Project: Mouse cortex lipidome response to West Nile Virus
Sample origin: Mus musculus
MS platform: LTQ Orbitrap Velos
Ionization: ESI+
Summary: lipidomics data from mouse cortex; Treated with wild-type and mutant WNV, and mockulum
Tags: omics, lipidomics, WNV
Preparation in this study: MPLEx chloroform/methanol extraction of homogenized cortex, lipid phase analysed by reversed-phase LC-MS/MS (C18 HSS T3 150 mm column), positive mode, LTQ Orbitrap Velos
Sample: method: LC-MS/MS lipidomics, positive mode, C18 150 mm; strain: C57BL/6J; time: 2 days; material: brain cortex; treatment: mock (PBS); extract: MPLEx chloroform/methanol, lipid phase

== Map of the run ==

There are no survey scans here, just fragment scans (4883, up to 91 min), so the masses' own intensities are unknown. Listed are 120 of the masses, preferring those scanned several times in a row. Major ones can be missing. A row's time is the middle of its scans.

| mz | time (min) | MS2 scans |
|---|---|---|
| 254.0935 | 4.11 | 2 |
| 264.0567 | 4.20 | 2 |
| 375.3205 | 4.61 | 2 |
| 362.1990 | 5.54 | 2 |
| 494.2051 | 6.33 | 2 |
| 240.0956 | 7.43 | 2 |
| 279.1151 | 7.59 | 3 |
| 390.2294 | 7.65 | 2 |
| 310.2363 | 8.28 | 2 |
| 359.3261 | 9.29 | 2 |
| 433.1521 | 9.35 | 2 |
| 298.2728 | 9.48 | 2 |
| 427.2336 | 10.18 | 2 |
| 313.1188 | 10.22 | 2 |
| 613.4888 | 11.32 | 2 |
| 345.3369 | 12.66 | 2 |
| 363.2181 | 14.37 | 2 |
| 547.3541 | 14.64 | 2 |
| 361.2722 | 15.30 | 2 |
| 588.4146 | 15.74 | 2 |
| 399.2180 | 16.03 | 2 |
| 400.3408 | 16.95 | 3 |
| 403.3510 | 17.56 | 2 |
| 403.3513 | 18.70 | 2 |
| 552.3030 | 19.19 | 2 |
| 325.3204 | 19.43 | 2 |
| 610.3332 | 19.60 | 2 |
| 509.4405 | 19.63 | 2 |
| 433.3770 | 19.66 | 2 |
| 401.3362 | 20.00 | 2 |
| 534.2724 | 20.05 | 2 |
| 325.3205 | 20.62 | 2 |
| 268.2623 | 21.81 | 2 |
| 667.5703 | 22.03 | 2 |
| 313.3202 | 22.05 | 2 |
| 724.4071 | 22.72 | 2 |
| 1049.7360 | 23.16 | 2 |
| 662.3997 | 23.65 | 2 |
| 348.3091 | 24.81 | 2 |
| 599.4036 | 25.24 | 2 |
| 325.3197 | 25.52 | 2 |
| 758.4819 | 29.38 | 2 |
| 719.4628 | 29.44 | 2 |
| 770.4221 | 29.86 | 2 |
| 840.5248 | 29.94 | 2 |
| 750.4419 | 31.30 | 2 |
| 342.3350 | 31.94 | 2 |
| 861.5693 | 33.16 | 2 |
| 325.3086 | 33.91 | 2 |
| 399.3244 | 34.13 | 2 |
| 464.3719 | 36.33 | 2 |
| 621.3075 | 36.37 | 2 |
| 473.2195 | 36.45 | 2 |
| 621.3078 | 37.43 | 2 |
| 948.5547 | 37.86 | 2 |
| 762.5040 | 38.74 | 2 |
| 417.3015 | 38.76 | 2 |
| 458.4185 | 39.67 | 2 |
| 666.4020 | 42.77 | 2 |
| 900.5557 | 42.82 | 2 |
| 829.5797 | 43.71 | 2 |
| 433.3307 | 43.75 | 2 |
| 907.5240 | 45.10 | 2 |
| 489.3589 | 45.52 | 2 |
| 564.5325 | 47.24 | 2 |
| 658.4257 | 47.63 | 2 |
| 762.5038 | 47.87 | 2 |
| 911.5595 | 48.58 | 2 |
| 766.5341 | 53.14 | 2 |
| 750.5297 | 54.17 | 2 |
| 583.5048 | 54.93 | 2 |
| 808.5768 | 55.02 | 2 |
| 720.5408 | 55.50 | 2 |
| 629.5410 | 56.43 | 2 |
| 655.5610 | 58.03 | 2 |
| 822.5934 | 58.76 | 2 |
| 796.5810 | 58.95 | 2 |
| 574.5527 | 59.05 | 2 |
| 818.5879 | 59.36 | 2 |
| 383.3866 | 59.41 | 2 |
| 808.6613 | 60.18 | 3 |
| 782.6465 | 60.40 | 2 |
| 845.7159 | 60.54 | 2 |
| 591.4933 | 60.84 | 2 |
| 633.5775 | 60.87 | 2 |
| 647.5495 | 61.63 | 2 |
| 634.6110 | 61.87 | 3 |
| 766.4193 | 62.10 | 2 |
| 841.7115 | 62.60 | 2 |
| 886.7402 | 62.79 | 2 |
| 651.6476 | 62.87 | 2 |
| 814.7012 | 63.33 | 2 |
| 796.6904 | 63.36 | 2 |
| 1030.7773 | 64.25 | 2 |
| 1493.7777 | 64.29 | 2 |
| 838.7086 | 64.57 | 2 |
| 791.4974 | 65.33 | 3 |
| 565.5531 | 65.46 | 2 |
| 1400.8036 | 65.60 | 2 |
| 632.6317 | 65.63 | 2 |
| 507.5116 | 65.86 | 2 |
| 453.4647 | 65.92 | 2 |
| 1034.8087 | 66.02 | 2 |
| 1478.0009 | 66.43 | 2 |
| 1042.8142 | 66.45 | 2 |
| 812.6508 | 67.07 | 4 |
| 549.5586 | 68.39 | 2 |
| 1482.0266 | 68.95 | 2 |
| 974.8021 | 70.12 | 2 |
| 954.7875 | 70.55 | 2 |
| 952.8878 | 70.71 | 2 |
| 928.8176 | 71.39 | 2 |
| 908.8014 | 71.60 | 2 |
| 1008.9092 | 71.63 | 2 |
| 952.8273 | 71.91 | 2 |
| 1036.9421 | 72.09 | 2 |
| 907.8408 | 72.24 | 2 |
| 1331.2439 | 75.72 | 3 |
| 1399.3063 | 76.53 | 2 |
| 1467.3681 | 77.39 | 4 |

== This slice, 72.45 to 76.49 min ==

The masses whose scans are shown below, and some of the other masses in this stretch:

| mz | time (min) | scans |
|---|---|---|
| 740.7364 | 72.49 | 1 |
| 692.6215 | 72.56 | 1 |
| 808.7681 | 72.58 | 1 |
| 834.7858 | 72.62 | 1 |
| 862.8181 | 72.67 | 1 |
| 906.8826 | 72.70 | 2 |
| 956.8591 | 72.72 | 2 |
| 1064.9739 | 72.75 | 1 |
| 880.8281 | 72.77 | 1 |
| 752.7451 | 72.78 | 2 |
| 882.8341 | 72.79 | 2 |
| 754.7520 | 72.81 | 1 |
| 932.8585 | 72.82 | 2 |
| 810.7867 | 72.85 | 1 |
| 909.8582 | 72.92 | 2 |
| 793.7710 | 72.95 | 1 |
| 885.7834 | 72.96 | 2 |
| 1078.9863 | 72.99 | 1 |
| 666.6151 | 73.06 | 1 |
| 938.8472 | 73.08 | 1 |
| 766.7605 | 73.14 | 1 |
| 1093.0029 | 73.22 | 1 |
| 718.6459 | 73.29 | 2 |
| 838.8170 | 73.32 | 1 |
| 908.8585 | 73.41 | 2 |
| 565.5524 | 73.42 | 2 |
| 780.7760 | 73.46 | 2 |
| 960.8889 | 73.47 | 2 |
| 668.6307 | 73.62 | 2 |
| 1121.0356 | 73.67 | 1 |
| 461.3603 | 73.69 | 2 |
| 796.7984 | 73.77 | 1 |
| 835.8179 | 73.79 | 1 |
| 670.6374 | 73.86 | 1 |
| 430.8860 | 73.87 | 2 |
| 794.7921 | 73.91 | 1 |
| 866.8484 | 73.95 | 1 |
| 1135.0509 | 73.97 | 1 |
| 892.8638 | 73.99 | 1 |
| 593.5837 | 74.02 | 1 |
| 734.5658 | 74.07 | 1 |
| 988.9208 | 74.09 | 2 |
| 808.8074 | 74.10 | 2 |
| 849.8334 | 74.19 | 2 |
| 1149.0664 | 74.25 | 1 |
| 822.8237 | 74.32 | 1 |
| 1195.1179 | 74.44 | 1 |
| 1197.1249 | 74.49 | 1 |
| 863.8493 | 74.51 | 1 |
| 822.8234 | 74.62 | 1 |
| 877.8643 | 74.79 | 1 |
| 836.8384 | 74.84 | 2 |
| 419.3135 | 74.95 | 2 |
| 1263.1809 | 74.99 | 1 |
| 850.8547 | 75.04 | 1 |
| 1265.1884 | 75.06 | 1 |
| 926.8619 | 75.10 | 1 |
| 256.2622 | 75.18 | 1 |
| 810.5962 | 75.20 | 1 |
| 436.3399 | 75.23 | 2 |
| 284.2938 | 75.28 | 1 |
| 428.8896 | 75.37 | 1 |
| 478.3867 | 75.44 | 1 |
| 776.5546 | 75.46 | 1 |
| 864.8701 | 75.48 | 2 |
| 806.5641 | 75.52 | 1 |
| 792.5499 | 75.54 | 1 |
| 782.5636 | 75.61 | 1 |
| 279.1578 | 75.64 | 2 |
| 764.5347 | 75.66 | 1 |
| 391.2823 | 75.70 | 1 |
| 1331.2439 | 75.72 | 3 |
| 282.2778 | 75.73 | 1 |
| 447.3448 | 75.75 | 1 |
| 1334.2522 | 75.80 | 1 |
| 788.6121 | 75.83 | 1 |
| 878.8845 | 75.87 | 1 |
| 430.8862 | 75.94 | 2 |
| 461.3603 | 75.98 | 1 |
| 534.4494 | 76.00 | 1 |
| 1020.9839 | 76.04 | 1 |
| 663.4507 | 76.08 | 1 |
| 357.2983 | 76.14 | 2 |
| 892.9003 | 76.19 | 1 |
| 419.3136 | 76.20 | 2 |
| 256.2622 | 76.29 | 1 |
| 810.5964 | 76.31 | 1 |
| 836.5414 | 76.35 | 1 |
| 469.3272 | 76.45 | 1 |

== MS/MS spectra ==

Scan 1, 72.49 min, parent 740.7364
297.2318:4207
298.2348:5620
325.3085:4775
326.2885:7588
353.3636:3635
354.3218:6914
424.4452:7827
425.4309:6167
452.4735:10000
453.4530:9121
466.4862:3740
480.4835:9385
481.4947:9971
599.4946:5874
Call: Tentative composition C47H96NO4+. What was isolated is the M+2 isotope of that ion.

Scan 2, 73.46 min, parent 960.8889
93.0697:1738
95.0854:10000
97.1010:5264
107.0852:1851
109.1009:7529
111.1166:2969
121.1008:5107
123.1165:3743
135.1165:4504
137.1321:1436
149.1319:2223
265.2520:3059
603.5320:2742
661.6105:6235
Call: Lipid: TG 58:2 (C61H114O6, [M+NH4]+).
Peak assignments:
- 661.6105 = C43H81O4+
- 603.5320 = C39H71O4+
- 265.2520 = C18H33O+
- 149.1319 = C11H17+
- 137.1321 = C10H17+
- 135.1165 = C10H15+
- 123.1165 = C9H15+
- 121.1008 = C9H13+
- 111.1166 = C8H15+
- 109.1009 = C8H13+
- 107.0852 = C8H11+
- 97.1010 = C7H13+
- 95.0854 = C7H11+
- 93.0697 = C7H9+

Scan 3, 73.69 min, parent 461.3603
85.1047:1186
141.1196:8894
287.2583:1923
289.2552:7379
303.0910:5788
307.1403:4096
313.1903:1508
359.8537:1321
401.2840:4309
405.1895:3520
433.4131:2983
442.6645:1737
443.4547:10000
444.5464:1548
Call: Tentative composition C29H49O4+. Much of the strong signal is not assigned to this ion.

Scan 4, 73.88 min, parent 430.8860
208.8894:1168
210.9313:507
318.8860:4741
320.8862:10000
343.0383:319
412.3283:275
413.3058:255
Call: Likely inorganic or metal-containing ion. A better scan would help confirm this. (p = 0.78)

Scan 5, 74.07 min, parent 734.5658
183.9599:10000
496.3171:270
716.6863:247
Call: Tentative composition C40H81NO8P+. A better scan would help confirm this. Much of the strong signal is not assigned to this ion.

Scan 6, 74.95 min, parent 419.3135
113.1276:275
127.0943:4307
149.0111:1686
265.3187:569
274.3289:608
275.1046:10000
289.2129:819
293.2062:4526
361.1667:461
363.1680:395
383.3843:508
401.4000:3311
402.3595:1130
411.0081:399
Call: Ion formula C26H43O4+; adduct and structure open. A better scan would help confirm this. Much of the strong signal is not assigned to this ion.

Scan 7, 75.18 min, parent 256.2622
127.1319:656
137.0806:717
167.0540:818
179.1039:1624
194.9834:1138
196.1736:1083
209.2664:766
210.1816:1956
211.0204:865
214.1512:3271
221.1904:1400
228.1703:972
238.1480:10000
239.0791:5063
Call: Tentative composition C16H34NO+. Much of the strong signal is not assigned to this ion.

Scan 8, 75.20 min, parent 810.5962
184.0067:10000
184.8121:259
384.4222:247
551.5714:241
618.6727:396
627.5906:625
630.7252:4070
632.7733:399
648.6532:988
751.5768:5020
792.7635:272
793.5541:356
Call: Tentative composition C46H85NO8P+. (p = 0.74).
Peak assignments:
- 627.5906 = C39H79O5+ (loss of C7H6NO3P)

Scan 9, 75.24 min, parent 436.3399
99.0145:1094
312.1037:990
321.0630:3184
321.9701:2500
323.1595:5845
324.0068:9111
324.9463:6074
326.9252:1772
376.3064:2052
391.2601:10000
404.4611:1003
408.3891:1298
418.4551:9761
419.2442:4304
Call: Tentative composition C26H46NO4+. Much of the strong signal is not assigned to this ion.

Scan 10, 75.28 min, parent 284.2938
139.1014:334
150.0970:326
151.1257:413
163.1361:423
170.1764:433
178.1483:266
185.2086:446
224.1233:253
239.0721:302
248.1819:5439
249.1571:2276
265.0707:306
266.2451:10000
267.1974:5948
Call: Tentative composition C18H38NO+. Much of the strong signal is not assigned to this ion.

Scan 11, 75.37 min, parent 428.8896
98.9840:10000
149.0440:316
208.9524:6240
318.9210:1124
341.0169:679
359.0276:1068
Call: [M+H]+ of C9H15Cl6O4P; probably Tris(1,3-dichloro-2-propyl) phosphate, O=P(OC(CCl)CCl)(OC(CCl)CCl)OC(CCl)CCl or a near isomer. (p = 0.77). Likely class: Organic phosphoric acids and derivatives.
Chance of each structure for C9H15Cl6O4P [M+H]+:
- Tris(1,3-dichloro-2-propyl) phosphate, O=P(OC(CCl)CCl)(OC(CCl)CCl)OC(CCl)CCl (40%)
- other (60%)
Peak assignments:
- 208.9524 = C3H8Cl2O4P+

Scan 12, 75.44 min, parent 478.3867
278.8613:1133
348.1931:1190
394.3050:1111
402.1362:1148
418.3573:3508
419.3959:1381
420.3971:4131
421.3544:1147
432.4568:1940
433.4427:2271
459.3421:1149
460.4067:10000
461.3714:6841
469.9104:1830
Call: Tentative composition C29H52NO4+. Much of the strong signal is not assigned to this ion.

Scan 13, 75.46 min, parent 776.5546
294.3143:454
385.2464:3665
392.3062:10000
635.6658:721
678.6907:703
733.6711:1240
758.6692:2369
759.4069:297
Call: Tentative composition C45H79NO7P+. A better scan would help confirm this. (p = 0.73).
Peak assignments:
- 294.3143 = C20H40N+

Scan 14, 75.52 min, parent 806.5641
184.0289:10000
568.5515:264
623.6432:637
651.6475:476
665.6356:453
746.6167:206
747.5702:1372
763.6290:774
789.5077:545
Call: Tentative composition C46H81NO8P+. (p = 0.56).
Peak assignments:
- 747.5702 = C45H80O6P+ (loss of CHNO2)
- 184.0289 = C8H9O3P+•

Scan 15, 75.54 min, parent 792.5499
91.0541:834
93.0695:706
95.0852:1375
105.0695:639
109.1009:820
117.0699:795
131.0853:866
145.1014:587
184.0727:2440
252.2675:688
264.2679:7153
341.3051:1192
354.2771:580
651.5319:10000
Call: Ion formula C45H79NO8P+; adduct and structure open. (p = 1.00).
Peak assignments:
- 341.3051 = C21H41O3+
- 264.2679 = C18H34N+
- 252.2675 = C17H34N+
- 184.0727 = C5H15NO4P+
- 145.1014 = C11H13+
- 131.0853 = C10H11+
- 117.0699 = C9H9+
- 109.1009 = C8H13+
- 105.0695 = C8H9+
- 95.0852 = C7H11+
- 93.0695 = C7H9+
- 91.0541 = C7H7+

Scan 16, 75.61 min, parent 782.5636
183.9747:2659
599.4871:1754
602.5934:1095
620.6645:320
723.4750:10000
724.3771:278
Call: Tentative composition C42H82NNaO8P+. A better scan would help confirm this.

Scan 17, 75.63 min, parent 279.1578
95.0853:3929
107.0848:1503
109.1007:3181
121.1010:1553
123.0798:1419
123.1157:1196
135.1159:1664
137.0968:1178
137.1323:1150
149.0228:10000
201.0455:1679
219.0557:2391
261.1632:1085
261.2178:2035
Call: Likely formula C16H22O4 ([M+H]+, ion C16H23O4+). (p = 0.96).
Peak assignments:
- 149.0228 = C8H5O3+ (loss of C8H18O)
- 137.1323 = C10H17+ (loss of C6H6O4)
- 137.0968 = C9H13O+ (loss of C7H10O3)
- 135.1159 = C10H15+ (loss of C6H8O4)
- 123.1157 = C9H15+ (loss of C7H8O4)
- 123.0798 = C8H11O+ (loss of C8H12O3)
- 121.1010 = C9H13+ (loss of C7H10O4)
- 109.1007 = C8H13+ (loss of C8H10O4)
- 107.0848 = C8H11+ (loss of C8H12O4)
- 95.0853 = C7H11+ (loss of C9H12O4)

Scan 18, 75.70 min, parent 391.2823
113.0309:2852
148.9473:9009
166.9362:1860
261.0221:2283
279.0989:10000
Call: Tentative composition C24H39O4+. A better scan would help confirm this. Much of the strong signal is not assigned to this ion.

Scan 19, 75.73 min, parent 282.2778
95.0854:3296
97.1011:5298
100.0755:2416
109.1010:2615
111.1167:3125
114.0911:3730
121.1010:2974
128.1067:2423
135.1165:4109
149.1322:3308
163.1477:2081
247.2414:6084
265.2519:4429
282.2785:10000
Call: A weak lead: FA 18:1 amide, C18H35NO, [M+H]+. (p = 0.53).
Peak assignments:
- 282.2785 = C18H36NO+ precursor
- 265.2519 = C18H33O+ (loss of NH3)
- 247.2414 = C18H31+ (loss of H2O + NH3)
- 149.1322 = C11H17+
- 135.1165 = C10H15+
- 128.1067 = C7H14NO+ (loss of C11H22)
- 121.1010 = C9H13+
- 114.0911 = C6H12NO+ (loss of C12H24)
- 111.1167 = C8H15+ (loss of C10H21NO)
- 109.1010 = C8H13+ (loss of C10H23NO)
- 100.0755 = C5H10NO+ (loss of C13H26)
- 97.1011 = C7H13+ (loss of C11H23NO)
- 95.0854 = C7H11+ (loss of C11H25NO)

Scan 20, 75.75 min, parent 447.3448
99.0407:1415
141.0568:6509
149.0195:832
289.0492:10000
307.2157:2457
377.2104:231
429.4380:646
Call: Tentative composition C28H47O4+. Much of the strong signal is not assigned to this ion.

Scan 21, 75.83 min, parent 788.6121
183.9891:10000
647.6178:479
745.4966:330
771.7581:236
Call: Tentative composition C44H87NO8P+.

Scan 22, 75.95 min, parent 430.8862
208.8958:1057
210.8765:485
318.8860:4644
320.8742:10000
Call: Likely inorganic or metal-containing ion. A better scan would help confirm this. (p = 0.78)

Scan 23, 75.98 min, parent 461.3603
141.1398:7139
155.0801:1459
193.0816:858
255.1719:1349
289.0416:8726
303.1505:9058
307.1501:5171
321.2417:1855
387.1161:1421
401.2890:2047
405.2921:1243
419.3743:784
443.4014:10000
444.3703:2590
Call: Ion formula C29H49O4+; adduct and structure open. A better scan would help confirm this. Much of the strong signal is not assigned to this ion.

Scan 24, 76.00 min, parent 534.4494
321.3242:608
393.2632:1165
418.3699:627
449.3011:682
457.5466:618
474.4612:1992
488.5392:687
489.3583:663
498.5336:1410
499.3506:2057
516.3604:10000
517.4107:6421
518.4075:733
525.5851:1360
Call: Tentative composition C33H60NO4+. A better scan would help confirm this.

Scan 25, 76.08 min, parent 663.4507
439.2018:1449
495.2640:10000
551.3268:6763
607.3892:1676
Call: Likely Tris(2,4-di-tert-butylphenyl)phosphate, CC(C)(C)c1ccc(OP(=O)(Oc2ccc(C(C)(C)C)cc2C(C)(C)C)Oc2ccc(C(C)(C)C)cc2C(C)(C)C)c(C(C)(C)C)c1 (C42H63O4P, [M+H]+). (p = 0.80). Likely class: Organic phosphoric acids and derivatives.
Chance of each structure for C42H63O4P [M+H]+:
- Tris(2,4-di-tert-butylphenyl)phosphate, CC(C)(C)c1ccc(OP(=O)(Oc2ccc(C(C)(C)C)cc2C(C)(C)C)Oc2ccc(C(C)(C)C)cc2C(C)(C)C)c(C(C)(C)C)c1 (80%)
- tris(3,5-ditert-butylphenyl) phosphate, CC(C)(C)c1cc(OP(=O)(Oc2cc(C(C)(C)C)cc(C(C)(C)C)c2)Oc2cc(C(C)(C)C)cc(C(C)(C)C)c2)cc(C(C)(C)C)c1 (4%)
- other (16%)
Peak assignments:
- 607.3892 = C38H56O4P+ (loss of C4H8)
- 551.3268 = C34H48O4P+ (loss of C8H16)
- 495.2640 = C30H40O4P+ (loss of C12H24)
- 439.2018 = C26H32O4P+

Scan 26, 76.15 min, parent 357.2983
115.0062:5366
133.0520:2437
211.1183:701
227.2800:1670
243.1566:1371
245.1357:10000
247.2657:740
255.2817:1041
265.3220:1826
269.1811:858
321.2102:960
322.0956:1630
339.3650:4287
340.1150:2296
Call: Tentative composition C21H41O4+. A better scan would help confirm this. Much of the strong signal is not assigned to this ion.

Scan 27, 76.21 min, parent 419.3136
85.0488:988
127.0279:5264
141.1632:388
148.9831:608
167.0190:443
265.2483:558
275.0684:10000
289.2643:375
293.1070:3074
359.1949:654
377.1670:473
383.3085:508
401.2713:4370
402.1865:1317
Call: Tentative composition C26H43O4+. A better scan would help confirm this. Much of the strong signal is not assigned to this ion.

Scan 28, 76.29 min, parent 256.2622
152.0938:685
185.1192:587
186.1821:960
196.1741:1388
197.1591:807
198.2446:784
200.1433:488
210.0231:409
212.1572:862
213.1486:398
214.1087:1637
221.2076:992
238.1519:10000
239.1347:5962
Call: Tentative composition C16H34NO+. Much of the strong signal is not assigned to this ion.

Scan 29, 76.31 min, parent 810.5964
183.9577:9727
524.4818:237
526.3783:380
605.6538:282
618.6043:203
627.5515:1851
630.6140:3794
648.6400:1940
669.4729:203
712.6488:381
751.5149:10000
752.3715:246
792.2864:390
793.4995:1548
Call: Tentative composition C46H85NO8P+.

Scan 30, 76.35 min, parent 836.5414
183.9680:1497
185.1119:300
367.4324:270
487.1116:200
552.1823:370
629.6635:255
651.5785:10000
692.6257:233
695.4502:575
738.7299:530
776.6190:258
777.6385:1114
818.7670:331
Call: Tentative composition C46H79NO10P+. A better scan would help confirm this.

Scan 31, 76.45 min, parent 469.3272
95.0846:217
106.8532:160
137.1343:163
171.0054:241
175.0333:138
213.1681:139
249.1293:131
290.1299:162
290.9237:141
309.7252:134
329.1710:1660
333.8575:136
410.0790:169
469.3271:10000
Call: Tentative composition C28H46NaO4+. (p = 0.74).
Chance of each structure for C28H46O4 [M+Na]+:
- bis(2-propylheptyl) benzene-1,2-dicarboxylate, CCCCCC(CCC)COC(=O)c1ccccc1C(=O)OCC(CCC)CCCCC (10%)
- bis(3,7-dimethyloctyl) benzene-1,2-dicarboxylate, CC(C)CCCC(C)CCOC(=O)c1ccccc1C(=O)OCCC(C)CCCC(C)C (5%)
- CCCCCC(CCC)COC(=O)c1ccccc1C(=O)OCC(CCC)CC(C)CC (3%)
- other (82%)
Peak assignments:
- 469.3271 = C28H46NaO4+ precursor
- 329.1710 = C18H26NaO4+ (loss of C10H20)
- 95.0846 = C7H11+

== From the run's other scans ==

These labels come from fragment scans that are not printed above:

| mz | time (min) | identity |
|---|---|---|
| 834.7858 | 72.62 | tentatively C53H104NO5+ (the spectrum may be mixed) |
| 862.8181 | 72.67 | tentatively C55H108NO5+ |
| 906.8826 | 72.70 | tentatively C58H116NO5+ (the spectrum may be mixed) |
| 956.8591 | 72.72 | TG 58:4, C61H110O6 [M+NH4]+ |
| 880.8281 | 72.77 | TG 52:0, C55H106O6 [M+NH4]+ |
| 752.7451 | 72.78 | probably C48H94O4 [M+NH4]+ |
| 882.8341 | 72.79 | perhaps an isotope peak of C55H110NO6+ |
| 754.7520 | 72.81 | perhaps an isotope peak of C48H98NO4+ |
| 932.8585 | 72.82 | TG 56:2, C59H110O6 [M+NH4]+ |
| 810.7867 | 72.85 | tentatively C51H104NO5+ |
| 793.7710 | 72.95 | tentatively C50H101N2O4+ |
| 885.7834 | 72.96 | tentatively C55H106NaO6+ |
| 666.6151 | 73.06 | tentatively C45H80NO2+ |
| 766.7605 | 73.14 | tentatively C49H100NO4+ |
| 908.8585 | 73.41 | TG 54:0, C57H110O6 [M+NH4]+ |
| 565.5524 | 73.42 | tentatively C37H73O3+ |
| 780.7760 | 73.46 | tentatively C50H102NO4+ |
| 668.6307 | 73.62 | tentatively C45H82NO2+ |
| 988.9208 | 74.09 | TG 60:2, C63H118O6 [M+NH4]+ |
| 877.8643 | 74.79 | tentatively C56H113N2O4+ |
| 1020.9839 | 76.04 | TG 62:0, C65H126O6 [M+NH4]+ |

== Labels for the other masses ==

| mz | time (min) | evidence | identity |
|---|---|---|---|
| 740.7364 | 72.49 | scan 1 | perhaps an isotope peak of C47H96NO4+ |
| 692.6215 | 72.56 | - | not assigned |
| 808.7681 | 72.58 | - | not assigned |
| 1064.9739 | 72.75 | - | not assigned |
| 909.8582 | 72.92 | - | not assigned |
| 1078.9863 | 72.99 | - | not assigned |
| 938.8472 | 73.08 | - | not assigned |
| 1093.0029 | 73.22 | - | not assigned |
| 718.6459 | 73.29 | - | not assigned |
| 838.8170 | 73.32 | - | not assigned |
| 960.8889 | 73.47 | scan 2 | TG 58:2, C61H114O6 [M+NH4]+ |
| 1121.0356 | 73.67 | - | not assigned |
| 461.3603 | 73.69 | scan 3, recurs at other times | tentatively C29H49O4+ (the spectrum may be mixed) (perhaps background, or a peak's tail) |
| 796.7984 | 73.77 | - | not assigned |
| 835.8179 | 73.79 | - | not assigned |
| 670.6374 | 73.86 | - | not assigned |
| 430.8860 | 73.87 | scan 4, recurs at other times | probably an inorganic or metal-containing ion (perhaps background, or a peak's tail) |
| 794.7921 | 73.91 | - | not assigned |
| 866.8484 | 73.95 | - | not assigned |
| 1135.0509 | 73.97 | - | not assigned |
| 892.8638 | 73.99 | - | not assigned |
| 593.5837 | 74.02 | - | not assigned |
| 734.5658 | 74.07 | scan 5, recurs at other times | tentatively C40H81NO8P+ (the spectrum may be mixed) (perhaps background, or a peak's tail) |
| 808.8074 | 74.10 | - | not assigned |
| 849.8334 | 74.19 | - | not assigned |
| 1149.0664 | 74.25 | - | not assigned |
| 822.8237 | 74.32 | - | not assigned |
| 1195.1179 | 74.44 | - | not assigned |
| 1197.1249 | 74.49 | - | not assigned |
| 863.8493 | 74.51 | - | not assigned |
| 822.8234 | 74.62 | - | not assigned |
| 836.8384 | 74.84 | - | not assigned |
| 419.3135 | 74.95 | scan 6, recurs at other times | probably C26H43O4+ (the spectrum may be mixed) (perhaps background, or a peak's tail) |
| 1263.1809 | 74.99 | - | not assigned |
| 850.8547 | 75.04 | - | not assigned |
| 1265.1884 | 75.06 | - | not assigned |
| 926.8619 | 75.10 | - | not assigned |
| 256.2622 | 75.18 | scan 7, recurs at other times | tentatively C16H34NO+ (the spectrum may be mixed) (perhaps background, or a peak's tail) |
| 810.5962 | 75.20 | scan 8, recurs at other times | tentatively C46H85NO8P+ (perhaps background, or a peak's tail) |
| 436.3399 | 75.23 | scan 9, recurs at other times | tentatively C26H46NO4+ (the spectrum may be mixed) (perhaps background, or a peak's tail) |
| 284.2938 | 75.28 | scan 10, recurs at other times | tentatively C18H38NO+ (the spectrum may be mixed) (perhaps background, or a peak's tail) |
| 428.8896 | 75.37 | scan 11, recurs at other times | likely Tris(1,3-dichloro-2-propyl) phosphate or an isomer, C9H15Cl6O4P [M+H]+, usually a lab contaminant (perhaps background, or a peak's tail) |
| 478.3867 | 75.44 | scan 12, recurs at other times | tentatively C29H52NO4+ (the spectrum may be mixed) (perhaps background, or a peak's tail) |
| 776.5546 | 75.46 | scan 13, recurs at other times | tentatively C45H79NO7P+ (perhaps background, or a peak's tail) |
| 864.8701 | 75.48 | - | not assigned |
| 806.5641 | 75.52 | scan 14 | tentatively C46H81NO8P+ |
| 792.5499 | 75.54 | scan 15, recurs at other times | C45H79NO8P+ (perhaps background, or a peak's tail) |
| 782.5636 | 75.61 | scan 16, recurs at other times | tentatively C42H82NNaO8P+ (perhaps background, or a peak's tail) |
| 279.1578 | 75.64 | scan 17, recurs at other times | probably C16H22O4 [M+H]+ (perhaps background, or a peak's tail) |
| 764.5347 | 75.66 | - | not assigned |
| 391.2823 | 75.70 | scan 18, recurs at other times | tentatively C24H39O4+ (the spectrum may be mixed) (perhaps background, or a peak's tail) |
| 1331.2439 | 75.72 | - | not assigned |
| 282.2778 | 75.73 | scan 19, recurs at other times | tentatively FA 18:1 amide, C18H35NO [M+H]+, usually a lab contaminant (perhaps background, or a peak's tail) |
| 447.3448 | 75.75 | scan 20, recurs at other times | tentatively C28H47O4+ (the spectrum may be mixed) (perhaps background, or a peak's tail) |
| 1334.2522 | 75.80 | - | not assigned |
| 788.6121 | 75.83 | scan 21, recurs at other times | tentatively C44H87NO8P+ (perhaps background, or a peak's tail) |
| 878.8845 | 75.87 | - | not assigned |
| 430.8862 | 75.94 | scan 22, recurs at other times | probably an inorganic or metal-containing ion (perhaps background, or a peak's tail) |
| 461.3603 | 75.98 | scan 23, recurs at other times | probably C29H49O4+ (the spectrum may be mixed) (perhaps background, or a peak's tail) |
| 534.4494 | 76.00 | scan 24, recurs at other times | tentatively C33H60NO4+ (perhaps background, or a peak's tail) |
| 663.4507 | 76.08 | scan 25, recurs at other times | likely Tris(2,4-di-tert-butylphenyl)phosphate, C42H63O4P [M+H]+, usually a lab contaminant (perhaps background, or a peak's tail) |
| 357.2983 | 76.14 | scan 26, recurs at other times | tentatively C21H41O4+ (the spectrum may be mixed) (perhaps background, or a peak's tail) |
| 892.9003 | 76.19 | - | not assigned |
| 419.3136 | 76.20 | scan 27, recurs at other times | tentatively C26H43O4+ (the spectrum may be mixed) (perhaps background, or a peak's tail) |
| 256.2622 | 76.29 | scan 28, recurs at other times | tentatively C16H34NO+ (the spectrum may be mixed) (perhaps background, or a peak's tail) |
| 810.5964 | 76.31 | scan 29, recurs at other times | tentatively C46H85NO8P+ (perhaps background, or a peak's tail) |
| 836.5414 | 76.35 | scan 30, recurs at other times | tentatively C46H79NO10P+ (perhaps background, or a peak's tail) |
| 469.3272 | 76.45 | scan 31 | tentatively C28H46NaO4+ |